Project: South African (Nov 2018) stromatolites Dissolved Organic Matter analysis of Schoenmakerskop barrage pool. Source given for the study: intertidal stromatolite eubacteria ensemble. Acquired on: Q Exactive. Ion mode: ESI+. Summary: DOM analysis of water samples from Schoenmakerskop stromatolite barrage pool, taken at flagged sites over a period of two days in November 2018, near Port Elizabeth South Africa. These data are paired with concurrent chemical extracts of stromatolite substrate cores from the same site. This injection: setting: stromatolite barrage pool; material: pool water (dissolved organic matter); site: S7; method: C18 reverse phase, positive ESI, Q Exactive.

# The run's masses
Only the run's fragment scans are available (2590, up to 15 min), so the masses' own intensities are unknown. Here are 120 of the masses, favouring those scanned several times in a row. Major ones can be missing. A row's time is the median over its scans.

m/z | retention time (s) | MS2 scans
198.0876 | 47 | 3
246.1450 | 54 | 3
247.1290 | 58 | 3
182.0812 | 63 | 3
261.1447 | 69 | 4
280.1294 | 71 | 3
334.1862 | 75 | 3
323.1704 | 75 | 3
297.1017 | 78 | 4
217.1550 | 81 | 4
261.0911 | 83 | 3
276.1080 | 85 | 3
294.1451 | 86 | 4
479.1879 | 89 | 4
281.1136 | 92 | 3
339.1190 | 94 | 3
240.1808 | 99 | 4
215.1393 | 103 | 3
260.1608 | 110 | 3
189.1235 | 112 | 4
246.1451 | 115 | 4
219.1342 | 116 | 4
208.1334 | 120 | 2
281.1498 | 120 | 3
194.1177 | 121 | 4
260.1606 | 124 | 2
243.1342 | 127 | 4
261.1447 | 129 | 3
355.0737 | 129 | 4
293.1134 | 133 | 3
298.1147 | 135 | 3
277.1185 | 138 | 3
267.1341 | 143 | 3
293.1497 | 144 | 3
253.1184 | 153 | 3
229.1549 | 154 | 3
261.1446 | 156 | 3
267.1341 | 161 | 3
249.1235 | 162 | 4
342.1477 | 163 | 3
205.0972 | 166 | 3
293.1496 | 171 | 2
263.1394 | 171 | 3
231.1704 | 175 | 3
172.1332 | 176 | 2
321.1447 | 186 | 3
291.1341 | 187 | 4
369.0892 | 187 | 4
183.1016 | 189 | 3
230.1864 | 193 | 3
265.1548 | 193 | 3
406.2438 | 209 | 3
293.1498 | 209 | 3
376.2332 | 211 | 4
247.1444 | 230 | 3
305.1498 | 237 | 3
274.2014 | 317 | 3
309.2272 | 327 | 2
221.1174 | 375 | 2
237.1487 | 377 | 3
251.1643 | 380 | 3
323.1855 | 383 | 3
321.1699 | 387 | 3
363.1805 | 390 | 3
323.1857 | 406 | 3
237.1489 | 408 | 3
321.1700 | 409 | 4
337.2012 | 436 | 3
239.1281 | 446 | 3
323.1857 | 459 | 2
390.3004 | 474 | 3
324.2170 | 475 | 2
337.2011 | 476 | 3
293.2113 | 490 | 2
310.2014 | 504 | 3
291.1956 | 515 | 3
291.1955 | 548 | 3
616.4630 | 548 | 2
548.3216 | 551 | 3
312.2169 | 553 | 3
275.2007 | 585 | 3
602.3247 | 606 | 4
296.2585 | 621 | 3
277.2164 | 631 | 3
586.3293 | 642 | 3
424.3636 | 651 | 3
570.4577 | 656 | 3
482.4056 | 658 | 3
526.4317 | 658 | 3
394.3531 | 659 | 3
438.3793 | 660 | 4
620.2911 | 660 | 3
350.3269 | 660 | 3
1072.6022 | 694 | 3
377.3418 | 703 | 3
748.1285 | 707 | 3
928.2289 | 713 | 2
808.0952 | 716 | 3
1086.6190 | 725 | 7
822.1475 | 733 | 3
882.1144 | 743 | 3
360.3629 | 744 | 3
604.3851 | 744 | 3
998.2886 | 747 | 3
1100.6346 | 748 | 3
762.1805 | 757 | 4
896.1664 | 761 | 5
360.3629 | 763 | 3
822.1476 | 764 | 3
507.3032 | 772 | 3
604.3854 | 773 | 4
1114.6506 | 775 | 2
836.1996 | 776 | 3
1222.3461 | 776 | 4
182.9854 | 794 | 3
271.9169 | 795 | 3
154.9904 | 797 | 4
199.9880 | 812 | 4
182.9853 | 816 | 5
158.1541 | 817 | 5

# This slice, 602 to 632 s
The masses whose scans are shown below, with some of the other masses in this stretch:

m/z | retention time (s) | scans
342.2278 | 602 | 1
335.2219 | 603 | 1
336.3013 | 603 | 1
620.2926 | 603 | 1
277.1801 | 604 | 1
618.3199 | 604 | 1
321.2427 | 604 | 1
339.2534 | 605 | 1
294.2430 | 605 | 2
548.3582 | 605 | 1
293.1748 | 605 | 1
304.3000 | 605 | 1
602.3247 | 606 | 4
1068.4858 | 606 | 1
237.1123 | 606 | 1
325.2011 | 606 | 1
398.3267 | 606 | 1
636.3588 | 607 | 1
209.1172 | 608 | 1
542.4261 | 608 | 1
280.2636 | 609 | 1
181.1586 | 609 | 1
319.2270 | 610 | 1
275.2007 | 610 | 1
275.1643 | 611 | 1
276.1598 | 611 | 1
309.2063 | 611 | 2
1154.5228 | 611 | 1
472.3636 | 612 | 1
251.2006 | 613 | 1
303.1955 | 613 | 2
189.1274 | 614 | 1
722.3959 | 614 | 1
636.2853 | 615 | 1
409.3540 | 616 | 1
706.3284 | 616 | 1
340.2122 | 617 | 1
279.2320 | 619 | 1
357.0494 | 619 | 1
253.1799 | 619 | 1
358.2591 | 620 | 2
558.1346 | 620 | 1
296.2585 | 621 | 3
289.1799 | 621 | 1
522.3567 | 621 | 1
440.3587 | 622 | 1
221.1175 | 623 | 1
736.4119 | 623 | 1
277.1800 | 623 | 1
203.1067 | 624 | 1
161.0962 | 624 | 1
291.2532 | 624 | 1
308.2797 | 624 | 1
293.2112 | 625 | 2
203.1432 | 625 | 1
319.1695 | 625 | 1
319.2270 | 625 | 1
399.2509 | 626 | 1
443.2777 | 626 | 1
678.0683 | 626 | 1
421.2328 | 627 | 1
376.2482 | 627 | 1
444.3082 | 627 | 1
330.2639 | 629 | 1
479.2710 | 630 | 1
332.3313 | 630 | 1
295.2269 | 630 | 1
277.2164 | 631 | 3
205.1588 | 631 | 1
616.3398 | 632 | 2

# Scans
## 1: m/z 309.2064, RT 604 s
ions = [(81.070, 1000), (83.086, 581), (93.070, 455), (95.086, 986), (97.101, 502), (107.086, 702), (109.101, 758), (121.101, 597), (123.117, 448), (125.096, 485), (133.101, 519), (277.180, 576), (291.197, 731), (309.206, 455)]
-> Ion formula C18H29O4+; adduct and structure open.
Assigned peaks:
81.070: C6H9+
83.086: C6H11+
93.070: C7H9+
95.086: C7H11+
97.101: C7H13+
107.086: C8H11+
109.101: C8H13+
123.117: C9H15+
125.096: C8H13O+
277.180: C17H25O3+
309.206: C18H29O4+ (precursor)

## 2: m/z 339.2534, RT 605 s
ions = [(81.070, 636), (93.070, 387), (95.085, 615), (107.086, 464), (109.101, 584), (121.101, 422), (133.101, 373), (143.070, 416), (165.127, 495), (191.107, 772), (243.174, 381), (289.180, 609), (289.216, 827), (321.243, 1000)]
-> Ion formula C20H35O4+; adduct and structure open.
Assigned peaks:
81.070: C6H9+
93.070: C7H9+
95.085: C7H11+
107.086: C8H11+
109.101: C8H13+
143.070: C7H11O3+
165.127: C11H17O+
243.174: C17H23O+
289.216: C19H29O2+
321.243: C20H33O3+

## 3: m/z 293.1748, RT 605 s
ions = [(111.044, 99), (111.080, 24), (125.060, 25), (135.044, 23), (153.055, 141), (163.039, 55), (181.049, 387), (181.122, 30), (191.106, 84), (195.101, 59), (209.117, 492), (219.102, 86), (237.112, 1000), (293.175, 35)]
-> Ion formula C17H25O4+; adduct and structure open.
Assigned peaks:
111.044: C6H7O2+
153.055: C8H9O3+
163.039: C9H7O3+
181.049: C9H9O4+
191.106: C12H15O2+
195.101: C11H15O3+
209.117: C12H17O3+
219.102: C13H15O3+
237.112: C13H17O4+
293.175: C17H25O4+ (precursor)

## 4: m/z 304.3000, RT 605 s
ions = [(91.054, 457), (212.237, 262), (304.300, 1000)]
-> Benzododecinium, CCCCCCCCCCCC[N+](C)(C)Cc1ccccc1 or a close isomer (C21H38N, [M]+). Likely class: Benzene and substituted derivatives.
Assigned peaks:
91.054: C7H7+
212.237: C14H30N+
304.300: C21H38N+ (precursor)

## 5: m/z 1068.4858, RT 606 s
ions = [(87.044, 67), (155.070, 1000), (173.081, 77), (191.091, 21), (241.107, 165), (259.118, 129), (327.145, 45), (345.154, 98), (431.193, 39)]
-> Ion C48H78NO25+, likely [M+NH4]+ of C48H74O25; structure open. Likely class: Carboxylic acids and derivatives.
Candidates for C48H74O25 [M+NH4]+, with the chance of each:
CC(O)CC(=O)OC(C)CC(=O)OC(C)CC(=O)OC(C)CC(=O)OC(C)CC(=O)OC(C)CC(=O)OC(C)CC(=O)OC(C)CC(=O)OC(C)CC(=O)OC(C)CC(=O)OC(C)CC(=O)OC(C)CC(=O)O (in silico): 21%
other: 79%
Assigned peaks:
87.044: C4H7O2+
155.070: C8H11O3+
173.081: C8H13O4+
241.107: C12H17O5+
259.118: C12H19O6+
327.145: C16H23O7+
345.154: C16H25O8+

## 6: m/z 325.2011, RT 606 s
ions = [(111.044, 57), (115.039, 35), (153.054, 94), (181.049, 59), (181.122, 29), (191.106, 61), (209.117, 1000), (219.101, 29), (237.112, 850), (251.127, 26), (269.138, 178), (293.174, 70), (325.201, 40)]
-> Best ion formula, uncertain: C18H29O5+.
Assigned peaks:
111.044: C6H7O2+
153.054: C8H9O3+
181.049: C9H9O4+
191.106: C12H15O2+
209.117: C12H17O3+
237.112: C13H17O4+
269.138: C14H21O5+
293.174: C17H25O4+
325.201: C18H29O5+ (precursor)

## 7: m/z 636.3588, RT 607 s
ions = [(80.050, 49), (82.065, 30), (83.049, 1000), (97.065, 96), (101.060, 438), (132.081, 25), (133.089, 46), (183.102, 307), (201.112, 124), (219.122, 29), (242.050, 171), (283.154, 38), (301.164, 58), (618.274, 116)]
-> Ion C30H54NO13+, likely [M+NH4]+ of C30H50O13; structure open.
Assigned peaks:
83.049: C5H7O+
97.065: C6H9O+
101.060: C5H9O2+
183.102: C10H15O3+
201.112: C10H17O4+
242.050: C6H12NO9+
301.164: C15H25O6+

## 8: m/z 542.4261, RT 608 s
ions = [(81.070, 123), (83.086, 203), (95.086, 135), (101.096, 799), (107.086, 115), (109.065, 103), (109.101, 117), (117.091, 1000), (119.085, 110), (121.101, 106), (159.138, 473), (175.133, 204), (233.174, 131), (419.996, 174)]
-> Ion C27H60NO9+, likely [M+NH4]+ of C27H56O9; structure open. Likely class: Organooxygen compounds.
Candidates for C27H56O9 [M+NH4]+, with the chance of each:
CCCOC(C)COC(C)COC(C)COC(C)COC(C)COC(C)COC(C)COC(C)CO: 17%
CC(O)COC(C)COC(C)COC(C)COC(C)COC(C)COC(C)COC(C)COC(C)C (in silico): 10%
other: 73%
Assigned peaks:
81.070: C6H9+
83.086: C6H11+
95.086: C7H11+
101.096: C6H13O+
107.086: C8H11+
109.065: C7H9O+
109.101: C8H13+
117.091: C6H13O2+
119.085: C9H11+
159.138: C9H19O2+
175.133: C9H19O3+
233.174: C12H25O4+

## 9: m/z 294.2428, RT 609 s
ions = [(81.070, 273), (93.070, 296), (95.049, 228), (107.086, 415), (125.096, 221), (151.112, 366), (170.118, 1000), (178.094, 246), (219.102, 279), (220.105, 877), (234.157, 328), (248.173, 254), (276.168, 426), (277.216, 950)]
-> Best ion formula, uncertain: C18H32NO2+.
Assigned peaks:
81.070: C6H9+
93.070: C7H9+
95.049: C6H7O+
107.086: C8H11+
125.096: C8H13O+
151.112: C10H15O+
170.118: C9H16NO2+
277.216: C18H29O2+

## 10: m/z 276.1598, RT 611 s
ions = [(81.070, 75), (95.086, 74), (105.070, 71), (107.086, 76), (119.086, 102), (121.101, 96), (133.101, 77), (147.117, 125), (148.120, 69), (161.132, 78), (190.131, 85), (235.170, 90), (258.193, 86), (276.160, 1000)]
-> Best ion formula, uncertain: C16H22NO3+.
Assigned peaks:
81.070: C6H9+
95.086: C7H11+
105.070: C8H9+
107.086: C8H11+
119.086: C9H11+
147.117: C11H15+
161.132: C12H17+
276.160: C16H22NO3+ (precursor)

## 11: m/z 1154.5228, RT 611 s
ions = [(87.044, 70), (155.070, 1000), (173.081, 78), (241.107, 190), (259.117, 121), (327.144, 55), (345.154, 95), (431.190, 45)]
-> Ion C52H84NO27+, likely [M+NH4]+ of C52H80O27; structure open. Likely class: Carboxylic acids and derivatives.
Candidates for C52H80O27 [M+NH4]+, with the chance of each:
CC(O)CC(=O)OC(C)CC(=O)OC(C)CC(=O)OC(C)CC(=O)OC(C)CC(=O)OC(C)CC(=O)OC(C)CC(=O)OC(C)CC(=O)OC(C)CC(=O)OC(C)CC(=O)OC(C)CC(=O)OC(C)CC(=O)OC(C)CC(=O)O (in silico): 19%
other: 81%
Assigned peaks:
87.044: C4H7O2+
155.070: C8H11O3+
173.081: C8H13O4+
241.107: C12H17O5+
259.117: C12H19O6+
327.144: C16H23O7+
345.154: C16H25O8+
431.190: C20H31O10+

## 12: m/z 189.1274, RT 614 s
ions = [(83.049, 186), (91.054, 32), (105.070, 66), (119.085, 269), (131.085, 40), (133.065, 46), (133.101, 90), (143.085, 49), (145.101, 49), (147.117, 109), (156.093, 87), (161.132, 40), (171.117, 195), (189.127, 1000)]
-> Ion formula C13H17O+; adduct and structure open.
Assigned peaks:
83.049: C5H7O+
91.054: C7H7+
105.070: C8H9+
119.085: C9H11+
131.085: C10H11+
133.065: C9H9O+
143.085: C11H11+
145.101: C11H13+
147.117: C11H15+
156.093: C12H12+•
161.132: C12H17+
171.117: C13H15+
189.127: C13H17O+ (precursor)

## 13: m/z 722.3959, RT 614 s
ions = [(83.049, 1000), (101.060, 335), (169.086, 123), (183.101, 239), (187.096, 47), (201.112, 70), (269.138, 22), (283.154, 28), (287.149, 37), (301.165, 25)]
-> Ion C34H60NO15+, likely [M+NH4]+ of C34H56O15; structure open.
Assigned peaks:
83.049: C5H7O+
101.060: C5H9O2+
169.086: C9H13O3+
183.101: C10H15O3+
187.096: C9H15O4+
201.112: C10H17O4+

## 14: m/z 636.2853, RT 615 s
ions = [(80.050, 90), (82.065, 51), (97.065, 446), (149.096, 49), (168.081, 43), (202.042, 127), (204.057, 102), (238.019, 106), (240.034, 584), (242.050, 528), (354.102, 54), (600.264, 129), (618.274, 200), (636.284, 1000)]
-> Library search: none. No formula scored well. Mass differences fit H2O to 618.274, 2 H2O to 600.264. Fragments with one fitting formula: 149.096 C10H13O+, 97.065 C6H9O+, 82.065 C5H8N+, 80.050 C5H6N+.

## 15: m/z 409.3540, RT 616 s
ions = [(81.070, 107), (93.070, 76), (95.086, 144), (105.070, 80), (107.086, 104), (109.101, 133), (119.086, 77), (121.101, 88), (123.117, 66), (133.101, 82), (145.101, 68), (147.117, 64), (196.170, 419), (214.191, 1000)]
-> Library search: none. Formula candidates: C23H45N4O2+, score 0.52. The first would be C23H44N4O2 as [M+H]+. Under C23H45N4O2+: fragments: 214.191 C11H24N3O+, 196.170 C12H22NO+, 147.117 C11H15+, 145.101 C11H13+, 123.117 C9H15+, 119.086 C9H11+, 109.101 C8H13+, 107.086 C8H11+, 105.070 C8H9+, 95.086 C7H11+, 93.070 C7H9+, 81.070 C6H9+.

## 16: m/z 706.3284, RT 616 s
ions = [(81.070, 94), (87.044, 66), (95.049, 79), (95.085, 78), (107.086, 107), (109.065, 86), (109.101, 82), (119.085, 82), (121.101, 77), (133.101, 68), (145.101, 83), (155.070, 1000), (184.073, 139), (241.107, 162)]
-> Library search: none. Formula candidates: C32H52NO16+, score 0.80. The first would be C32H48O16 as [M+NH4]+. Under C32H52NO16+: assigned ions: 241.107 C12H17O5+, 155.070 C8H11O3+, 145.101 C11H13+, 119.085 C9H11+, 109.101 C8H13+, 109.065 C7H9O+, 107.086 C8H11+, 95.085 C7H11+, 95.049 C6H7O+, 87.044 C4H7O2+, 81.070 C6H9+.

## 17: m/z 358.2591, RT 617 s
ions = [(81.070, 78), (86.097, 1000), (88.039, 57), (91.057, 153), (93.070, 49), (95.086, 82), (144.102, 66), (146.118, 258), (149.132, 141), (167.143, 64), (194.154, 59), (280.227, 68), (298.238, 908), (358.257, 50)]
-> Ion C19H36NO5+, likely [M+H]+ of C19H35NO5; structure open. Likely class: Carboxylic acids and derivatives.
Assigned peaks:
81.070: C6H9+
86.097: C5H12N+
88.039: C3H6NO2+
93.070: C7H9+
95.086: C7H11+
144.102: C7H14NO2+
146.118: C7H16NO2+
149.132: C11H17+
167.143: C11H19O+
194.154: C12H20NO+
280.227: C17H30NO2+
298.238: C17H32NO3+
358.257: C19H36NO5+ (precursor)

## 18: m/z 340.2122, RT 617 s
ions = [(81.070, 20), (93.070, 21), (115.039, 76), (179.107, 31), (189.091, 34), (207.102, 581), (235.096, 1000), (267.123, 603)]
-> Best ion formula, uncertain: C18H30NO5+.
Assigned peaks:
115.039: C5H7O3+
207.102: C12H15O3+
267.123: C14H19O5+

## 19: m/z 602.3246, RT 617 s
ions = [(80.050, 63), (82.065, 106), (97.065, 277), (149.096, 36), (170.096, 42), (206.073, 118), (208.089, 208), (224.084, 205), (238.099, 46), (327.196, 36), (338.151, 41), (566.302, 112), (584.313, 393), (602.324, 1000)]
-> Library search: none. Formula candidates: C33H49NO7P+, score 0.85; C35H44N3O6+, score 0.09. The first would be C33H48NO7P as [M+H]+. Under C33H49NO7P+: assigned product ions: 584.313 C33H47NO6P+, 566.302 C33H45NO5P+, 338.151 C17H25NO4P+, 327.196 C21H27O3+, 170.096 C12H12N+, 149.096 C10H13O+, 97.065 C6H9O+, 82.065 C5H8N+, 80.050 C5H6N+. Mass differences fit H2O to 584.313, 2 H2O to 566.302.

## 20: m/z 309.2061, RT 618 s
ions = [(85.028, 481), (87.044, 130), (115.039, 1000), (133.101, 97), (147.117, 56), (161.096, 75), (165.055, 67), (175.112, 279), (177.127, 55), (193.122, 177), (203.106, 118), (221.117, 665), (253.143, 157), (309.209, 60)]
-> Ion C18H29O4+, likely [M+H]+ of C18H28O4; structure open.
Assigned peaks:
85.028: C4H5O2+
87.044: C4H7O2+
115.039: C5H7O3+
147.117: C11H15+
161.096: C11H13O+
165.055: C9H9O3+
175.112: C12H15O+
177.127: C12H17O+
193.122: C12H17O2+
221.117: C13H17O3+
253.143: C14H21O4+
309.209: C18H29O4+ (precursor)

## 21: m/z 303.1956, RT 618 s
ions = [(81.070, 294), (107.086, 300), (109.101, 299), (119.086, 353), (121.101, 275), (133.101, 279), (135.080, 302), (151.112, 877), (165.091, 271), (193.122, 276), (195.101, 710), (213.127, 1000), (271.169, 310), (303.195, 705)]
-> Ion formula C19H27O3+; adduct and structure open.
Assigned peaks:
81.070: C6H9+
107.086: C8H11+
109.101: C8H13+
119.086: C9H11+
135.080: C9H11O+
151.112: C10H15O+
165.091: C10H13O2+
193.122: C12H17O2+
195.101: C11H15O3+
213.127: C15H17O+
271.169: C18H23O2+
303.195: C19H27O3+ (precursor)

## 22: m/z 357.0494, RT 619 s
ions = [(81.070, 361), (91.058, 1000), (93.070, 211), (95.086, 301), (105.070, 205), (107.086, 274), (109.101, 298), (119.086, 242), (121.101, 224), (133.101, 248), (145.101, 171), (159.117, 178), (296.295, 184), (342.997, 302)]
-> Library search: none. No formula scored well. Fragments with one fitting formula: 145.101 C11H13+, 119.086 C9H11+, 109.101 C8H13+, 107.086 C8H11+, 105.070 C8H9+, 95.086 C7H11+, 93.070 C7H9+, 81.070 C6H9+.

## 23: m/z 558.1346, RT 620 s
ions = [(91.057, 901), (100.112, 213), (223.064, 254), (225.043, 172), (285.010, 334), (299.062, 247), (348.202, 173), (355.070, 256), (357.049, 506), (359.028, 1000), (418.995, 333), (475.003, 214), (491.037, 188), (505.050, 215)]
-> Reads as siloxane background ion.

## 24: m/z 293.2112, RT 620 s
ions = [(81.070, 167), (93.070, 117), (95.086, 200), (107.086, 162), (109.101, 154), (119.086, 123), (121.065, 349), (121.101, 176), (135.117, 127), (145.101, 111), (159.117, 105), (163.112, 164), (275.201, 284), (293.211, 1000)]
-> Ion formula C18H29O3+; adduct and structure open. Likely class: Fatty Acyls.
Assigned peaks:
81.070: C6H9+
93.070: C7H9+
95.086: C7H11+
107.086: C8H11+
109.101: C8H13+
119.086: C9H11+
121.065: C8H9O+
135.117: C10H15+
145.101: C11H13+
159.117: C12H15+
163.112: C11H15O+
275.201: C18H27O2+
293.211: C18H29O3+ (precursor)

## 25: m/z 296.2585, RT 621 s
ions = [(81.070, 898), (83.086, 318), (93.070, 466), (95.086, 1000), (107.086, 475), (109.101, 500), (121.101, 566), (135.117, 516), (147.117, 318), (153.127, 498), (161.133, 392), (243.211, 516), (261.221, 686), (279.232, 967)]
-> Ion formula C18H34NO2+; adduct and structure open.
Assigned peaks:
81.070: C6H9+
83.086: C6H11+
93.070: C7H9+
95.086: C7H11+
107.086: C8H11+
109.101: C8H13+
135.117: C10H15+
147.117: C11H15+
153.127: C10H17O+
161.133: C12H17+
243.211: C18H27+
261.221: C18H29O+
279.232: C18H31O2+

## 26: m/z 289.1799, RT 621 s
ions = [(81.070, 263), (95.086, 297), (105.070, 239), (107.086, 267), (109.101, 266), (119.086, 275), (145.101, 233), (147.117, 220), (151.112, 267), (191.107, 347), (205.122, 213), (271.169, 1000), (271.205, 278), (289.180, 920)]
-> Ion formula C18H25O3+; adduct and structure open.
Assigned peaks:
81.070: C6H9+
95.086: C7H11+
105.070: C8H9+
107.086: C8H11+
109.101: C8H13+
119.086: C9H11+
145.101: C11H13+
147.117: C11H15+
151.112: C10H15O+
191.107: C12H15O2+
205.122: C13H17O2+
271.169: C18H23O2+
289.180: C18H25O3+ (precursor)

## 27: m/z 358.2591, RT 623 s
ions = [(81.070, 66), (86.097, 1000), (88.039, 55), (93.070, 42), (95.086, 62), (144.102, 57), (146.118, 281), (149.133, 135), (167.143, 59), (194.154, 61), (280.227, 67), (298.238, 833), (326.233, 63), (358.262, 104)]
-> Ion formula C19H36NO5+; adduct and structure open. Likely class: Carboxylic acids and derivatives.
Assigned peaks:
81.070: C6H9+
86.097: C5H12N+
88.039: C3H6NO2+
93.070: C7H9+
95.086: C7H11+
144.102: C7H14NO2+
146.118: C7H16NO2+
149.133: C11H17+
167.143: C11H19O+
194.154: C12H20NO+
280.227: C17H30NO2+
298.238: C17H32NO3+
326.233: C18H32NO4+
358.262: C19H36NO5+ (precursor)

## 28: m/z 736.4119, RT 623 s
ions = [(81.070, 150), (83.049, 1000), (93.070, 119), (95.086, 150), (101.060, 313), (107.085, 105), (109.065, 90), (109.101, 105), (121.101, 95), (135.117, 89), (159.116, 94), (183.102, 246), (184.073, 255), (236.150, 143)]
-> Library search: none. Formula candidates: C35H62NO15+, score 0.76. The first would be C35H58O15 as [M+NH4]+. Under C35H62NO15+: fragment formulas: 236.150 C10H22NO5+, 183.102 C10H15O3+, 159.116 C12H15+, 135.117 C10H15+, 109.101 C8H13+, 109.065 C7H9O+, 107.085 C8H11+, 101.060 C5H9O2+, 95.086 C7H11+, 93.070 C7H9+, 83.049 C5H7O+, 81.070 C6H9+.

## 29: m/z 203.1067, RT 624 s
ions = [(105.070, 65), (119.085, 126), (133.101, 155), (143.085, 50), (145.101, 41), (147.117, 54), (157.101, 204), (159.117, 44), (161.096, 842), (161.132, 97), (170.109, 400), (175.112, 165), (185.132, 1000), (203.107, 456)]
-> Ion formula C13H15O2+; adduct and structure open.
Assigned peaks:
105.070: C8H9+
119.085: C9H11+
143.085: C11H11+
145.101: C11H13+
147.117: C11H15+
157.101: C12H13+
159.117: C12H15+
161.096: C11H13O+
175.112: C12H15O+
203.107: C13H15O2+ (precursor)

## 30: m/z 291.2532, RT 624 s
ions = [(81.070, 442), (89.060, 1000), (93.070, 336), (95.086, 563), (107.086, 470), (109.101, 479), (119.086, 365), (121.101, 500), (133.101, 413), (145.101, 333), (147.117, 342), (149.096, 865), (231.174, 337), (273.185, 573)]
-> [M+H]+ of C16H34O4; a weak lead is 2-[2-(2-decoxyethoxy)ethoxy]ethanol, CCCCCCCCCCOCCOCCOCCO or something close to it.
Candidates for C16H34O4 [M+H]+, with the chance of each:
2-[2-(2-decoxyethoxy)ethoxy]ethanol, CCCCCCCCCCOCCOCCOCCO: 41%
other: 59%
Assigned peaks:
81.070: C6H9+
93.070: C7H9+
95.086: C7H11+
107.086: C8H11+
109.101: C8H13+
119.086: C9H11+
147.117: C11H15+

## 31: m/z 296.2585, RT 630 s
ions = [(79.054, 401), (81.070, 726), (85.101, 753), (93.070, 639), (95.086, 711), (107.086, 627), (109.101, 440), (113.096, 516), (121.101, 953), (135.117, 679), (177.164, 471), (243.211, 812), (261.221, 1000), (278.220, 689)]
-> Ion formula C18H34NO2+; adduct and structure open.
Assigned peaks:
79.054: C6H7+
81.070: C6H9+
85.101: C6H13+
93.070: C7H9+
95.086: C7H11+
107.086: C8H11+
109.101: C8H13+
113.096: C7H13O+
135.117: C10H15+
177.164: C13H21+
243.211: C18H27+
261.221: C18H29O+

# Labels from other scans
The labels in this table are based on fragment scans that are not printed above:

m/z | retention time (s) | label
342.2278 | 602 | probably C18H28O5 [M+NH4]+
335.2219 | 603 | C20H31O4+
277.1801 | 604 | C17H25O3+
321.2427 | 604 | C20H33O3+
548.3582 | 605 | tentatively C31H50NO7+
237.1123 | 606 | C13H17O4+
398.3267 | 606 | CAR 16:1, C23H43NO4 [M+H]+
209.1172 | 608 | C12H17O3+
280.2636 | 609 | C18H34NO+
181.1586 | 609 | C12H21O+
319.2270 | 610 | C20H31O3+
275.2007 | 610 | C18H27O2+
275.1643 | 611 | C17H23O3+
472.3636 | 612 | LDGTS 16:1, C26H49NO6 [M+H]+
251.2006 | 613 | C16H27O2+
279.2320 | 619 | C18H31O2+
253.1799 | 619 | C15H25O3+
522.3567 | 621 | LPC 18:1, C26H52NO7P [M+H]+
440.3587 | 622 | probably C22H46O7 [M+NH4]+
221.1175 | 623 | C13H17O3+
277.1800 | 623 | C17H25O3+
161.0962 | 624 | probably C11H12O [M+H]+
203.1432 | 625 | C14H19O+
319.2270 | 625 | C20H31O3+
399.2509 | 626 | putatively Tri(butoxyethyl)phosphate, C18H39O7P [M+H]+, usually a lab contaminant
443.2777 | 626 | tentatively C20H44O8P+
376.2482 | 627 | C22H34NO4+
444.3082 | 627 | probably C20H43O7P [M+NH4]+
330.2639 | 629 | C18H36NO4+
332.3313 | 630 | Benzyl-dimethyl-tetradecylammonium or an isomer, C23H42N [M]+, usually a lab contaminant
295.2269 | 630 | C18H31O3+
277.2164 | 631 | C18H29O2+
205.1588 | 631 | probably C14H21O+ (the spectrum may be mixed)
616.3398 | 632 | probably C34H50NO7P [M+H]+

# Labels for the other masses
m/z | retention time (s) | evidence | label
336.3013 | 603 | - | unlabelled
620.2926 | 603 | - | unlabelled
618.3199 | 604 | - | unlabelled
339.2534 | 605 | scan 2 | C20H35O4+
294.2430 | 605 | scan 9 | tentatively C18H32NO2+
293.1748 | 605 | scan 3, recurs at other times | C17H25O4+ (perhaps background, or a peak's tail)
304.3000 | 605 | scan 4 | Benzododecinium or an isomer, C21H38N [M]+, usually a lab contaminant
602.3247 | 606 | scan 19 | unlabelled
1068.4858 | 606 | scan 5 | probably C48H74O25 [M+NH4]+
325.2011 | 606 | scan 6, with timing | probably [M+H]+ of the molecule that gives 342.2278 (C18H28O5)
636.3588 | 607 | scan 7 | probably C30H50O13 [M+NH4]+
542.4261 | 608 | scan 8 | probably C27H56O9 [M+NH4]+, in a PEG-type series, so probably a contaminant
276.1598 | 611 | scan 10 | tentatively C16H22NO3+
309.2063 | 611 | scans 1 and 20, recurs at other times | probably C18H28O4 [M+H]+ (perhaps background, or a peak's tail)
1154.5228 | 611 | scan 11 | probably C52H80O27 [M+NH4]+
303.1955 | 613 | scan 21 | C19H27O3+
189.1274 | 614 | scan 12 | C13H17O+
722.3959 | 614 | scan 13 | probably C34H56O15 [M+NH4]+
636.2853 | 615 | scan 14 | unlabelled
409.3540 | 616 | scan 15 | unlabelled
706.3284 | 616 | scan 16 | unlabelled
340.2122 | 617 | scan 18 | tentatively C18H30NO5+
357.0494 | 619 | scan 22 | unlabelled
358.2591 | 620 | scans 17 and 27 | probably C19H35NO5 [M+H]+
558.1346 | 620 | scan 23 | probably a siloxane background ion
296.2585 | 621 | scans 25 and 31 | C18H34NO2+
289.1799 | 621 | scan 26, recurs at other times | C18H25O3+ (perhaps background, or a peak's tail)
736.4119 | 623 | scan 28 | unlabelled
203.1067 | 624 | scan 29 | C13H15O2+
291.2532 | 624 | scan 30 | tentatively 2-[2-(2-decoxyethoxy)ethoxy]ethanol or an isomer, C16H34O4 [M+H]+, usually a lab contaminant
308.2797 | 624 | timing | probably [M+NH4]+ of the molecule that gives 291.2532 (tentatively 2-[2-(2-decoxyethoxy)ethoxy]ethanol or an isomer), usually a lab contaminant
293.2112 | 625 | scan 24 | C18H29O3+
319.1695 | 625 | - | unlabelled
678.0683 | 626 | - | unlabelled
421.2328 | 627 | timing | probably [M+Na]+ of the molecule that gives 399.2509 (putatively Tri(butoxyethyl)phosphate), usually a lab contaminant
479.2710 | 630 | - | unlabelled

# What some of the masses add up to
- At 602 s, 2 masses probably come from one molecule, C18H28O5: 342.2278 [M+NH4]+ and 325.2011 [M+H]+.
- At 624 s, 2 masses probably come from one molecule, tentatively 2-[2-(2-decoxyethoxy)ethoxy]ethanol or an isomer (C16H34O4), usually a lab contaminant: 291.2532 [M+H]+ and 308.2797 [M+NH4]+.
- At 626 s, 2 masses probably come from one molecule, putatively Tri(butoxyethyl)phosphate (C18H39O7P), usually a lab contaminant: 399.2509 [M+H]+ and 421.2328 [M+Na]+.